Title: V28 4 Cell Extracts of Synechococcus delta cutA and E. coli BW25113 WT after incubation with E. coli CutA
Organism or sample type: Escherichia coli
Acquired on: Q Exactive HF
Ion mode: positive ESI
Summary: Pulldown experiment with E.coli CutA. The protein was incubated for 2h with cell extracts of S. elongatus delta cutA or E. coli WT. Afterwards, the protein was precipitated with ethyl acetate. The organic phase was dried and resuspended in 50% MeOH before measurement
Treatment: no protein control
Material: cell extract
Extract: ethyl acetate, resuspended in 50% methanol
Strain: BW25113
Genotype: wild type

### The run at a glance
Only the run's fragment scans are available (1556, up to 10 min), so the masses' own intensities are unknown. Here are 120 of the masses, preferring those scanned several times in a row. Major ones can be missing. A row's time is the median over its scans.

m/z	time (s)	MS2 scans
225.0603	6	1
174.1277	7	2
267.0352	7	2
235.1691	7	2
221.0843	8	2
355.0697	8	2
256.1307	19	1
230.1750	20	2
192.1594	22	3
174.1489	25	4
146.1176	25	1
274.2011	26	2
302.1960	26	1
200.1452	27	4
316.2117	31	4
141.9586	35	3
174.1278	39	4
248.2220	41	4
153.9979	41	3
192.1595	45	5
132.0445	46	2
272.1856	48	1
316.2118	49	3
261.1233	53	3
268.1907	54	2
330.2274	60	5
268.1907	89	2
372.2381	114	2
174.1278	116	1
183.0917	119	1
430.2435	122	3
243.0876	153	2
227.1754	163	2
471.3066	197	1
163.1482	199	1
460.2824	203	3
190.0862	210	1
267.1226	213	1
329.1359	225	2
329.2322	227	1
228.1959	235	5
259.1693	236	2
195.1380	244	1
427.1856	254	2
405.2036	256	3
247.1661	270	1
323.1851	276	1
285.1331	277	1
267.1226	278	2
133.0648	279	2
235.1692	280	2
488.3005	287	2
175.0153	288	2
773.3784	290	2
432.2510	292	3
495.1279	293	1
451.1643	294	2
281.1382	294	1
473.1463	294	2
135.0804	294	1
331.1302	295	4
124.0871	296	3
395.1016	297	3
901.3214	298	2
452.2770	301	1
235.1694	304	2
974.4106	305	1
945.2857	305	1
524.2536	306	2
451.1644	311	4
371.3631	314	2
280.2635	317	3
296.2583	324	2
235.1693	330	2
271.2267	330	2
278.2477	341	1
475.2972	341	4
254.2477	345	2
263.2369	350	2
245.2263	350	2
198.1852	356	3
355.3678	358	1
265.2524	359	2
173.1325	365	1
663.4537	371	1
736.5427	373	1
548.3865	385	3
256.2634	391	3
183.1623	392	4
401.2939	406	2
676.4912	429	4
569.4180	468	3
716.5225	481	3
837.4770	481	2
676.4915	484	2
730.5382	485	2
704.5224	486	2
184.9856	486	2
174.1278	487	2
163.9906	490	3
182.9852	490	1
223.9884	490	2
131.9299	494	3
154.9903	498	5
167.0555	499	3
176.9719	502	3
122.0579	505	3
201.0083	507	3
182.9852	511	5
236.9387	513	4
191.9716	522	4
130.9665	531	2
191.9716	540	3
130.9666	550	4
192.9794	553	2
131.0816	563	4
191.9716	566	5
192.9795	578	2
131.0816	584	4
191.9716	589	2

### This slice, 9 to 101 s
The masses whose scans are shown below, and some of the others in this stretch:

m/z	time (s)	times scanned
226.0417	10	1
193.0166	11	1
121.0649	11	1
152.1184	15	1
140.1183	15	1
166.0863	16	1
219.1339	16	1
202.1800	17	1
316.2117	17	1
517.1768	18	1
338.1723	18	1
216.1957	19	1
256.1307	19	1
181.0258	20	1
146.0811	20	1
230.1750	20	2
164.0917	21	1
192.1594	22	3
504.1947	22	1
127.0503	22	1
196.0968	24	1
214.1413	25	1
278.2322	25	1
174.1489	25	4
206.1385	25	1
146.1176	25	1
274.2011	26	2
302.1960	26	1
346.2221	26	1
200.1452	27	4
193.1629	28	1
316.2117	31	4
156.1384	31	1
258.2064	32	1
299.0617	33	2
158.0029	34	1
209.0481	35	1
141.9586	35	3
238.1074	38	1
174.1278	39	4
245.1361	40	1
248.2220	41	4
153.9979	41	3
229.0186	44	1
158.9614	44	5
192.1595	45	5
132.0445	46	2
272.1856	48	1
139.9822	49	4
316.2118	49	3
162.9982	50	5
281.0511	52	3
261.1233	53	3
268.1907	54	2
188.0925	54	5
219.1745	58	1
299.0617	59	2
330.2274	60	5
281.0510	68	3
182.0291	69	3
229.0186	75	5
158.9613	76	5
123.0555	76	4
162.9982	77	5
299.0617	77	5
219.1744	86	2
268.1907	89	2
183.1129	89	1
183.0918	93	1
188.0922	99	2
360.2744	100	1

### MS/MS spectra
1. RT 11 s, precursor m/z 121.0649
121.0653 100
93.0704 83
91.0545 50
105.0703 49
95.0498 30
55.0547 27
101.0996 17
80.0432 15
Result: Composition C8H9O+; not identified further. Class: Benzene and substituted derivatives.
Assigned peaks: 121.0653 = C8H9O+ (precursor) | 95.0498 = C6H7O+ (loss of C2H2) | 93.0704 = C7H9+ (loss of CO) | 91.0545 = C7H7+ (loss of CH2O) | 55.0547 = C4H7+ (loss of C4H2O)

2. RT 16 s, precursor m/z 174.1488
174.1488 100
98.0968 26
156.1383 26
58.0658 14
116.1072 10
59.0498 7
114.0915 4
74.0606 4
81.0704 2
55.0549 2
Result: Composition C9H20NO2+; not identified further.
Assigned peaks: 174.1488 = C9H20NO2+ (precursor) | 156.1383 = C9H18NO+ (loss of H2O) | 116.1072 = C6H14NO+ (loss of C3H6O) | 114.0915 = C6H12NO+ (loss of C3H8O) | 98.0968 = C6H12N+ (loss of C3H8O2) | 81.0704 = C6H9+ | 74.0606 = C3H8NO+ (loss of C6H12O) | 59.0498 = C3H7O+ (loss of C6H13NO) | 58.0658 = C3H8N+ (loss of C6H12O2) | 55.0549 = C4H7+ (loss of C5H13NO2)

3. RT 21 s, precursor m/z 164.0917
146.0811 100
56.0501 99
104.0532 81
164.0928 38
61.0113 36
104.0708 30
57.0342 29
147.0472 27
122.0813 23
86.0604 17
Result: Likely formula C6H13NO4 ([M+H]+, ion C6H14NO4+).
Ranked candidates for C6H13NO4 [M+H]+: N-[(2R,3S)-2,3,4-trihydroxybutyl]acetamide, CC(=O)NCC(O)C(O)CO: 0.31 | N-[1,3-dihydroxy-2-(hydroxymethyl)propan-2-yl]acetamide, CC(=O)NC(CO)(CO)CO: 0.22 | something else: 0.47
Assigned peaks: 164.0928 = C6H14NO4+ (precursor) | 146.0811 = C6H12NO3+ (loss of H2O) | 122.0813 = C4H12NO3+ (loss of C2H2O) | 104.0708 = C4H10NO2+ (loss of C2H4O2) | 86.0604 = C4H8NO+ (loss of C2H6O3) | 57.0342 = C3H5O+ (loss of C3H9NO3) | 56.0501 = C3H6N+ (loss of C3H8O4)

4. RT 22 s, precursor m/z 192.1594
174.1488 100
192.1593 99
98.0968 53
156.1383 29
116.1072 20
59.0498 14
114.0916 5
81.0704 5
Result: [M+H]+, C9H21NO3, CC(O)CN(CC(C)O)CC(C)O, Triisopropanolamine [level 2].
Assigned peaks: 192.1593 = C9H22NO3+ (precursor) | 174.1488 = C9H20NO2+ (loss of H2O) | 156.1383 = C9H18NO+ (loss of 2 H2O) | 116.1072 = C6H14NO+ (loss of C3H8O2) | 114.0916 = C6H12NO+ | 98.0968 = C6H12N+ | 81.0704 = C6H9+ | 59.0498 = C3H7O+ (loss of C6H15NO2)

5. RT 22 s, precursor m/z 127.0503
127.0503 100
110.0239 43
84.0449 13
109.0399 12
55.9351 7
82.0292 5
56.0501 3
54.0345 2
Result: Likely formula C5H6N2O2 ([M+H]+, ion C5H7N2O2+).
Ranked candidates for C5H6N2O2 [M+H]+: Thymine, Cc1cnc(O)nc1O: 0.30 | 6-hydroxy-5-methyl-1H-pyrazin-2-one, Cc1ncc(=O)[nH]c1O: 0.04 | something else: 0.66
Assigned peaks: 127.0503 = C5H7N2O2+ (precursor) | 110.0239 = C5H4NO2+ (loss of NH3) | 109.0399 = C5H5N2O+ (loss of H2O) | 84.0449 = C4H6NO+ (loss of HNCO) | 82.0292 = C4H4NO+ (loss of CH3NO) | 56.0501 = C3H6N+ (loss of C2HNO2) | 54.0345 = C3H4N+ (loss of C2H3NO2)

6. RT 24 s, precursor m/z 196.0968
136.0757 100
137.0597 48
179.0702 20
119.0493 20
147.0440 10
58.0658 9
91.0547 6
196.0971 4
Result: Putatively Tyrosine methyl ester (C10H13NO3, [M+H]+): COC(=O)C(N)Cc1ccc(O)cc1. Belongs to Carboxylic acids and derivatives.
Assigned peaks: 196.0971 = C10H14NO3+ (precursor) | 179.0702 = C10H11O3+ (loss of NH3) | 147.0440 = C9H7O2+ | 137.0597 = C8H9O2+ (loss of C2H5NO) | 136.0757 = C8H10NO+ tyrosine immonium | 119.0493 = C8H7O+ (loss of C2H7NO2) | 91.0547 = C7H7+ benzyl/tropylium

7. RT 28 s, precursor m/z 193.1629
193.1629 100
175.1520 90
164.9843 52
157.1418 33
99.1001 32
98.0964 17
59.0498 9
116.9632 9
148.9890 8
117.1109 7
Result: Ion formula probably C9H22NO3+. The selected precursor is its M+1 isotope peak.

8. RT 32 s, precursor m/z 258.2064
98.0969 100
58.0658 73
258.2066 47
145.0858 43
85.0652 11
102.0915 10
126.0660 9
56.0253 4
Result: Ion formula probably C14H28NO3+.
Assigned peaks: 258.2066 = C14H28NO3+ (precursor) | 145.0858 = C7H13O3+ (loss of C7H15N) | 102.0915 = C5H12NO+ (loss of C9H16O2) | 98.0969 = C6H12N+ (loss of C8H16O3) | 85.0652 = C5H9O+ (loss of C9H19NO2) | 58.0658 = C3H8N+

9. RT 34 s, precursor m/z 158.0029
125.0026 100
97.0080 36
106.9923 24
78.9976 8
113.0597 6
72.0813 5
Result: Formula: undetermined. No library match.

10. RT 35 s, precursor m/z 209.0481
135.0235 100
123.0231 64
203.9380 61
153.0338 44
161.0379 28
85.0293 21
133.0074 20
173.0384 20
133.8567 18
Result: Probably not a sample metabolite as such: calcium adduct ion, CaC9H13O3+.

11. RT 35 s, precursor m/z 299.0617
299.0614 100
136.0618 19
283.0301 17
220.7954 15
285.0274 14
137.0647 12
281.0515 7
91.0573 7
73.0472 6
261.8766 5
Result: Precursor loses H2O to 281.0515. Fragments with one fitting formula: 136.0618 C5H6N5+. Commonly read as 136.0618 (protonated adenine), though other structures fit. Formula: undetermined. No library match.

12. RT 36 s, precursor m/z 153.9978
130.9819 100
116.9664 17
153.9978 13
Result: Likely inorganic or metal-containing ion.

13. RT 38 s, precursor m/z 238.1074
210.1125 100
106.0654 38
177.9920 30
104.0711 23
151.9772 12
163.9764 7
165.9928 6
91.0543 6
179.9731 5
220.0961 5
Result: Likely formula C12H15NO4 ([M+H]+, ion C12H16NO4+).
Assigned peaks: 210.1125 = C11H16NO3+ (loss of CO) | 106.0654 = C7H8N+ (loss of C5H8O4) | 104.0711 = C4H10NO2+ (loss of C8H6O2) | 91.0543 = C7H7+ (loss of C5H9NO4)

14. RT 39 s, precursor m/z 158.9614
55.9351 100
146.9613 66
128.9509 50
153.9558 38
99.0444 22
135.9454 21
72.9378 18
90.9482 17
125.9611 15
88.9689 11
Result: Likely salt cluster ion.

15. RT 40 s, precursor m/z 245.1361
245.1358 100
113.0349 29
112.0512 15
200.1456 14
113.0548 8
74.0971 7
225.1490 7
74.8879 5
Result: Fragments with one fitting formula: 112.0512 C4H6N3O+. Formula: undetermined. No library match.

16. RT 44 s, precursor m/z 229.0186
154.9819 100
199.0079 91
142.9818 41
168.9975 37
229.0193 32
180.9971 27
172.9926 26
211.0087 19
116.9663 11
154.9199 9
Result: Precursor loses H2O to 211.0087, CH2O to 199.0079, C2H4O2 to 168.9975. Formula: undetermined. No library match.

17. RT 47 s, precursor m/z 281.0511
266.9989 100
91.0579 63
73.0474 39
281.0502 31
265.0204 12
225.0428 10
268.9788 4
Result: Likely siloxane background ion.

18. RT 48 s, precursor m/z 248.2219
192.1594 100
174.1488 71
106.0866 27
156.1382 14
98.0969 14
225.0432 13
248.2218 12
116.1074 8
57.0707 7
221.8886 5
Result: Likely formula C13H29NO3 ([M+H]+, ion C13H30NO3+).
Assigned peaks: 248.2218 = C13H30NO3+ (precursor) | 192.1594 = C9H22NO3+ (loss of C4H8) | 174.1488 = C9H20NO2+ (loss of C4H10O) | 116.1074 = C6H14NO+ (loss of C7H16O2) | 106.0866 = C4H12NO2+ (loss of C9H18O) | 98.0969 = C6H12N+ | 57.0707 = C4H9+ (loss of C9H21NO3)

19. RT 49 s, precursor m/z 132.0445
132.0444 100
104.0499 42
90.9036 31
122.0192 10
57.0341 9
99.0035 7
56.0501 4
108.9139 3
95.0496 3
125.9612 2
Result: Ion formula probably C8H6NO+. The call may need more than this one scan.

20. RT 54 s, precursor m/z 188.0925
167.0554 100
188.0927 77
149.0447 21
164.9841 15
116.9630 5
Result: Likely siloxane background ion.

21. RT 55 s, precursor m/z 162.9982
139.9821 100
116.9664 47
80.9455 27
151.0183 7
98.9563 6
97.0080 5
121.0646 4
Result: Likely inorganic or metal-containing ion.

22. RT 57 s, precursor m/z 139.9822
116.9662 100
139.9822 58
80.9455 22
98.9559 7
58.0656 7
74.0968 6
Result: Likely inorganic or metal-containing ion.

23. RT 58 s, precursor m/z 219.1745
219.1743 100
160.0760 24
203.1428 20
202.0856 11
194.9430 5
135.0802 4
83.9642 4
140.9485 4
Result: Composition C15H23O+; not identified further. This scan alone may not settle the call.

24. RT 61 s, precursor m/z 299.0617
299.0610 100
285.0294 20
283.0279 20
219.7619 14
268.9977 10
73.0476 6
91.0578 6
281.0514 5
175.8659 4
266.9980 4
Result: Likely metal adduct ion.

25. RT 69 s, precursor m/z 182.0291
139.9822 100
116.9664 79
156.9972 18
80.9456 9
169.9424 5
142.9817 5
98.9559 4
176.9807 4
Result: Likely inorganic or metal-containing ion.

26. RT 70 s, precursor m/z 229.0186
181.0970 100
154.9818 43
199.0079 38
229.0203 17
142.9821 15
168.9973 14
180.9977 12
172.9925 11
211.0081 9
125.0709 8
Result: Precursor loses CH2O to 199.0079, C2H4O2 to 168.9973. Formula: undetermined. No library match.

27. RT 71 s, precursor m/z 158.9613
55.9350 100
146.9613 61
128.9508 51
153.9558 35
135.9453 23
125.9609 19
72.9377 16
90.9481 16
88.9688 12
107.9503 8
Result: Likely salt cluster ion.

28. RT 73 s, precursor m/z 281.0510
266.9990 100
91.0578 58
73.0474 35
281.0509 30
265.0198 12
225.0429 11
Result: Likely siloxane background ion.

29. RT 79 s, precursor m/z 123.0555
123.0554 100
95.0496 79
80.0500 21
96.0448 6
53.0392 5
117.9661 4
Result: Composition C6H7N2O+; not identified further.

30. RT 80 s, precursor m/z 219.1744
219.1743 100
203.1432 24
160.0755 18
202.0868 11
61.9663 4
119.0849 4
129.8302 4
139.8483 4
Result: Composition C15H23O+; not identified further. This scan alone may not settle the call.

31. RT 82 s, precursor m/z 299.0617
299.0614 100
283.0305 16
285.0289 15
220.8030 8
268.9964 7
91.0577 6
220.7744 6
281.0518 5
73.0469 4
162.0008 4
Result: Likely metal adduct ion.

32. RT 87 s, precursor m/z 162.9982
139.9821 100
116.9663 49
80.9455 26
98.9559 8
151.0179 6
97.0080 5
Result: Likely inorganic or metal-containing ion.

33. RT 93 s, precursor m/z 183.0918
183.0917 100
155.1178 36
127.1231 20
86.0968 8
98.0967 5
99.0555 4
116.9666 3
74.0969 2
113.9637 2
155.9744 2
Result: Fragments with one fitting formula: 86.0968 C5H12N+, 74.0969 C4H12N+. Commonly read as 86.0968 (leucine or isoleucine immonium), though other structures fit. Formula: undetermined. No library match.

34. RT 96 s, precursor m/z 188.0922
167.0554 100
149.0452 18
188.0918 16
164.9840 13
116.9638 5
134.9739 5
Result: Likely siloxane background ion.

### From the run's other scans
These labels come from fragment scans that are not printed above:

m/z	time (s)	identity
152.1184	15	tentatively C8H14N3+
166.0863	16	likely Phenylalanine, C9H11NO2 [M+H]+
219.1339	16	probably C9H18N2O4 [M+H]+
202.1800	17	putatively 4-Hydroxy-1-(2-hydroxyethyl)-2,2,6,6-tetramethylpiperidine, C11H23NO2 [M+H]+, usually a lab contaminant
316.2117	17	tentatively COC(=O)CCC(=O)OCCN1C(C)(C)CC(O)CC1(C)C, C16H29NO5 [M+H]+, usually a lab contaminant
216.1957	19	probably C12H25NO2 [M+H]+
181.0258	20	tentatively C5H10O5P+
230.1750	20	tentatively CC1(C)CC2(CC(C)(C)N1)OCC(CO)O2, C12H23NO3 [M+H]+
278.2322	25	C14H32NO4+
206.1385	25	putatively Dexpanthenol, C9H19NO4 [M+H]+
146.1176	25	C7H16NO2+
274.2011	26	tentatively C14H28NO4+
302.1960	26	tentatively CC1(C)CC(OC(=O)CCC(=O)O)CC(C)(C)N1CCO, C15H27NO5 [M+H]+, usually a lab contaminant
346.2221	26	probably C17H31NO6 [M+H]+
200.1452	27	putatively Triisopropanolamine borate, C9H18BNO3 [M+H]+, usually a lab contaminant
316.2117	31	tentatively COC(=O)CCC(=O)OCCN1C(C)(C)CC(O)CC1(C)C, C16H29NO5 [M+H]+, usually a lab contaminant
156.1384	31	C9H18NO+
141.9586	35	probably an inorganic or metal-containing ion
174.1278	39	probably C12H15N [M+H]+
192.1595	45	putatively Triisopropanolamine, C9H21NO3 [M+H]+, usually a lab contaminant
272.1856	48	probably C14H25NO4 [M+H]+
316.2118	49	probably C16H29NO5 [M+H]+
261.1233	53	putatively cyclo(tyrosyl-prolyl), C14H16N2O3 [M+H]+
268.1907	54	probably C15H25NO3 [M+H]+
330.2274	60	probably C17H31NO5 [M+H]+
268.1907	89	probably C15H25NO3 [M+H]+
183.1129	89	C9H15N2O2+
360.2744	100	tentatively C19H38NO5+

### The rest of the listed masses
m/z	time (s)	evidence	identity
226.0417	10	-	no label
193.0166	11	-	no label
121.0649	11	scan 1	C8H9O+
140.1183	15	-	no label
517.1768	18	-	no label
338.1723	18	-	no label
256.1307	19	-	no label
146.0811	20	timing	probably [M+H-H2O]+ of the molecule that gives 164.0917 (C6H13NO4)
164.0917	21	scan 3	probably C6H13NO4 [M+H]+
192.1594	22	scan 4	putatively Triisopropanolamine, C9H21NO3 [M+H]+, usually a lab contaminant
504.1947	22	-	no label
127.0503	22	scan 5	probably C5H6N2O2 [M+H]+
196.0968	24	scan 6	putatively Tyrosine methyl ester, C10H13NO3 [M+H]+
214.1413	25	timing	probably [M+Na]+ of the molecule that gives 192.1594 (putatively Triisopropanolamine), usually a lab contaminant
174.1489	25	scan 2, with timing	probably [M+H-H2O]+ of the molecule that gives 192.1594 (putatively Triisopropanolamine), usually a lab contaminant
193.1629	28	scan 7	perhaps an isotope peak of C9H22NO3+
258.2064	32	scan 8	tentatively C14H28NO3+
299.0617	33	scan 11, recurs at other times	no label (perhaps background, or a peak's tail)
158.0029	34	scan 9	no label
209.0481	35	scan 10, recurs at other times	probably a calcium adduct ion (perhaps background, or a peak's tail)
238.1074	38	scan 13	probably C12H15NO4 [M+H]+
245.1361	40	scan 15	no label
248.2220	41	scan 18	probably C13H29NO3 [M+H]+
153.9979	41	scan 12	probably an inorganic or metal-containing ion
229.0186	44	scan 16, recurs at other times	no label (perhaps background, or a peak's tail)
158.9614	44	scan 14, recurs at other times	probably a salt cluster ion (perhaps background, or a peak's tail)
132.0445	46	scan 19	tentatively C8H6NO+
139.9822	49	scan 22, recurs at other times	probably an inorganic or metal-containing ion (perhaps background, or a peak's tail)
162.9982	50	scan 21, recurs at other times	probably an inorganic or metal-containing ion (perhaps background, or a peak's tail)
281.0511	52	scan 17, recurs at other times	probably a siloxane background ion (perhaps background, or a peak's tail)
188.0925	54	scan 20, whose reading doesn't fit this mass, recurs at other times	no label (perhaps background, or a peak's tail)
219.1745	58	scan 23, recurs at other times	probably C15H23O+ (perhaps background, or a peak's tail)
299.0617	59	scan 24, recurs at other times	probably a metal adduct ion (perhaps background, or a peak's tail)
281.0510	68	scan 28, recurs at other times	probably a siloxane background ion (perhaps background, or a peak's tail)
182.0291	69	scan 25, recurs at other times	probably an inorganic or metal-containing ion (perhaps background, or a peak's tail)
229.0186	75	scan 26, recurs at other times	no label (perhaps background, or a peak's tail)
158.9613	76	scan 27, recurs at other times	probably a salt cluster ion (perhaps background, or a peak's tail)
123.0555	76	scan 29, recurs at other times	probably C6H7N2O+ (perhaps background, or a peak's tail)
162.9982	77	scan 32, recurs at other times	probably an inorganic or metal-containing ion (perhaps background, or a peak's tail)
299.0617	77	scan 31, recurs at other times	probably a metal adduct ion (perhaps background, or a peak's tail)
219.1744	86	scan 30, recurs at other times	probably C15H23O+ (perhaps background, or a peak's tail)
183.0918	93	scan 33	no label
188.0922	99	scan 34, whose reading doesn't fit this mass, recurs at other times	no label (perhaps background, or a peak's tail)

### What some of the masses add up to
- At 21 s, 2 masses probably come from one molecule, C6H13NO4: 164.0917 [M+H]+ and 146.0811 [M+H-H2O]+.
- At 22 s, 3 masses probably come from one molecule, putatively Triisopropanolamine (C9H21NO3), usually a lab contaminant: 192.1594 [M+H]+, 214.1413 [M+Na]+ and 174.1489 [M+H-H2O]+.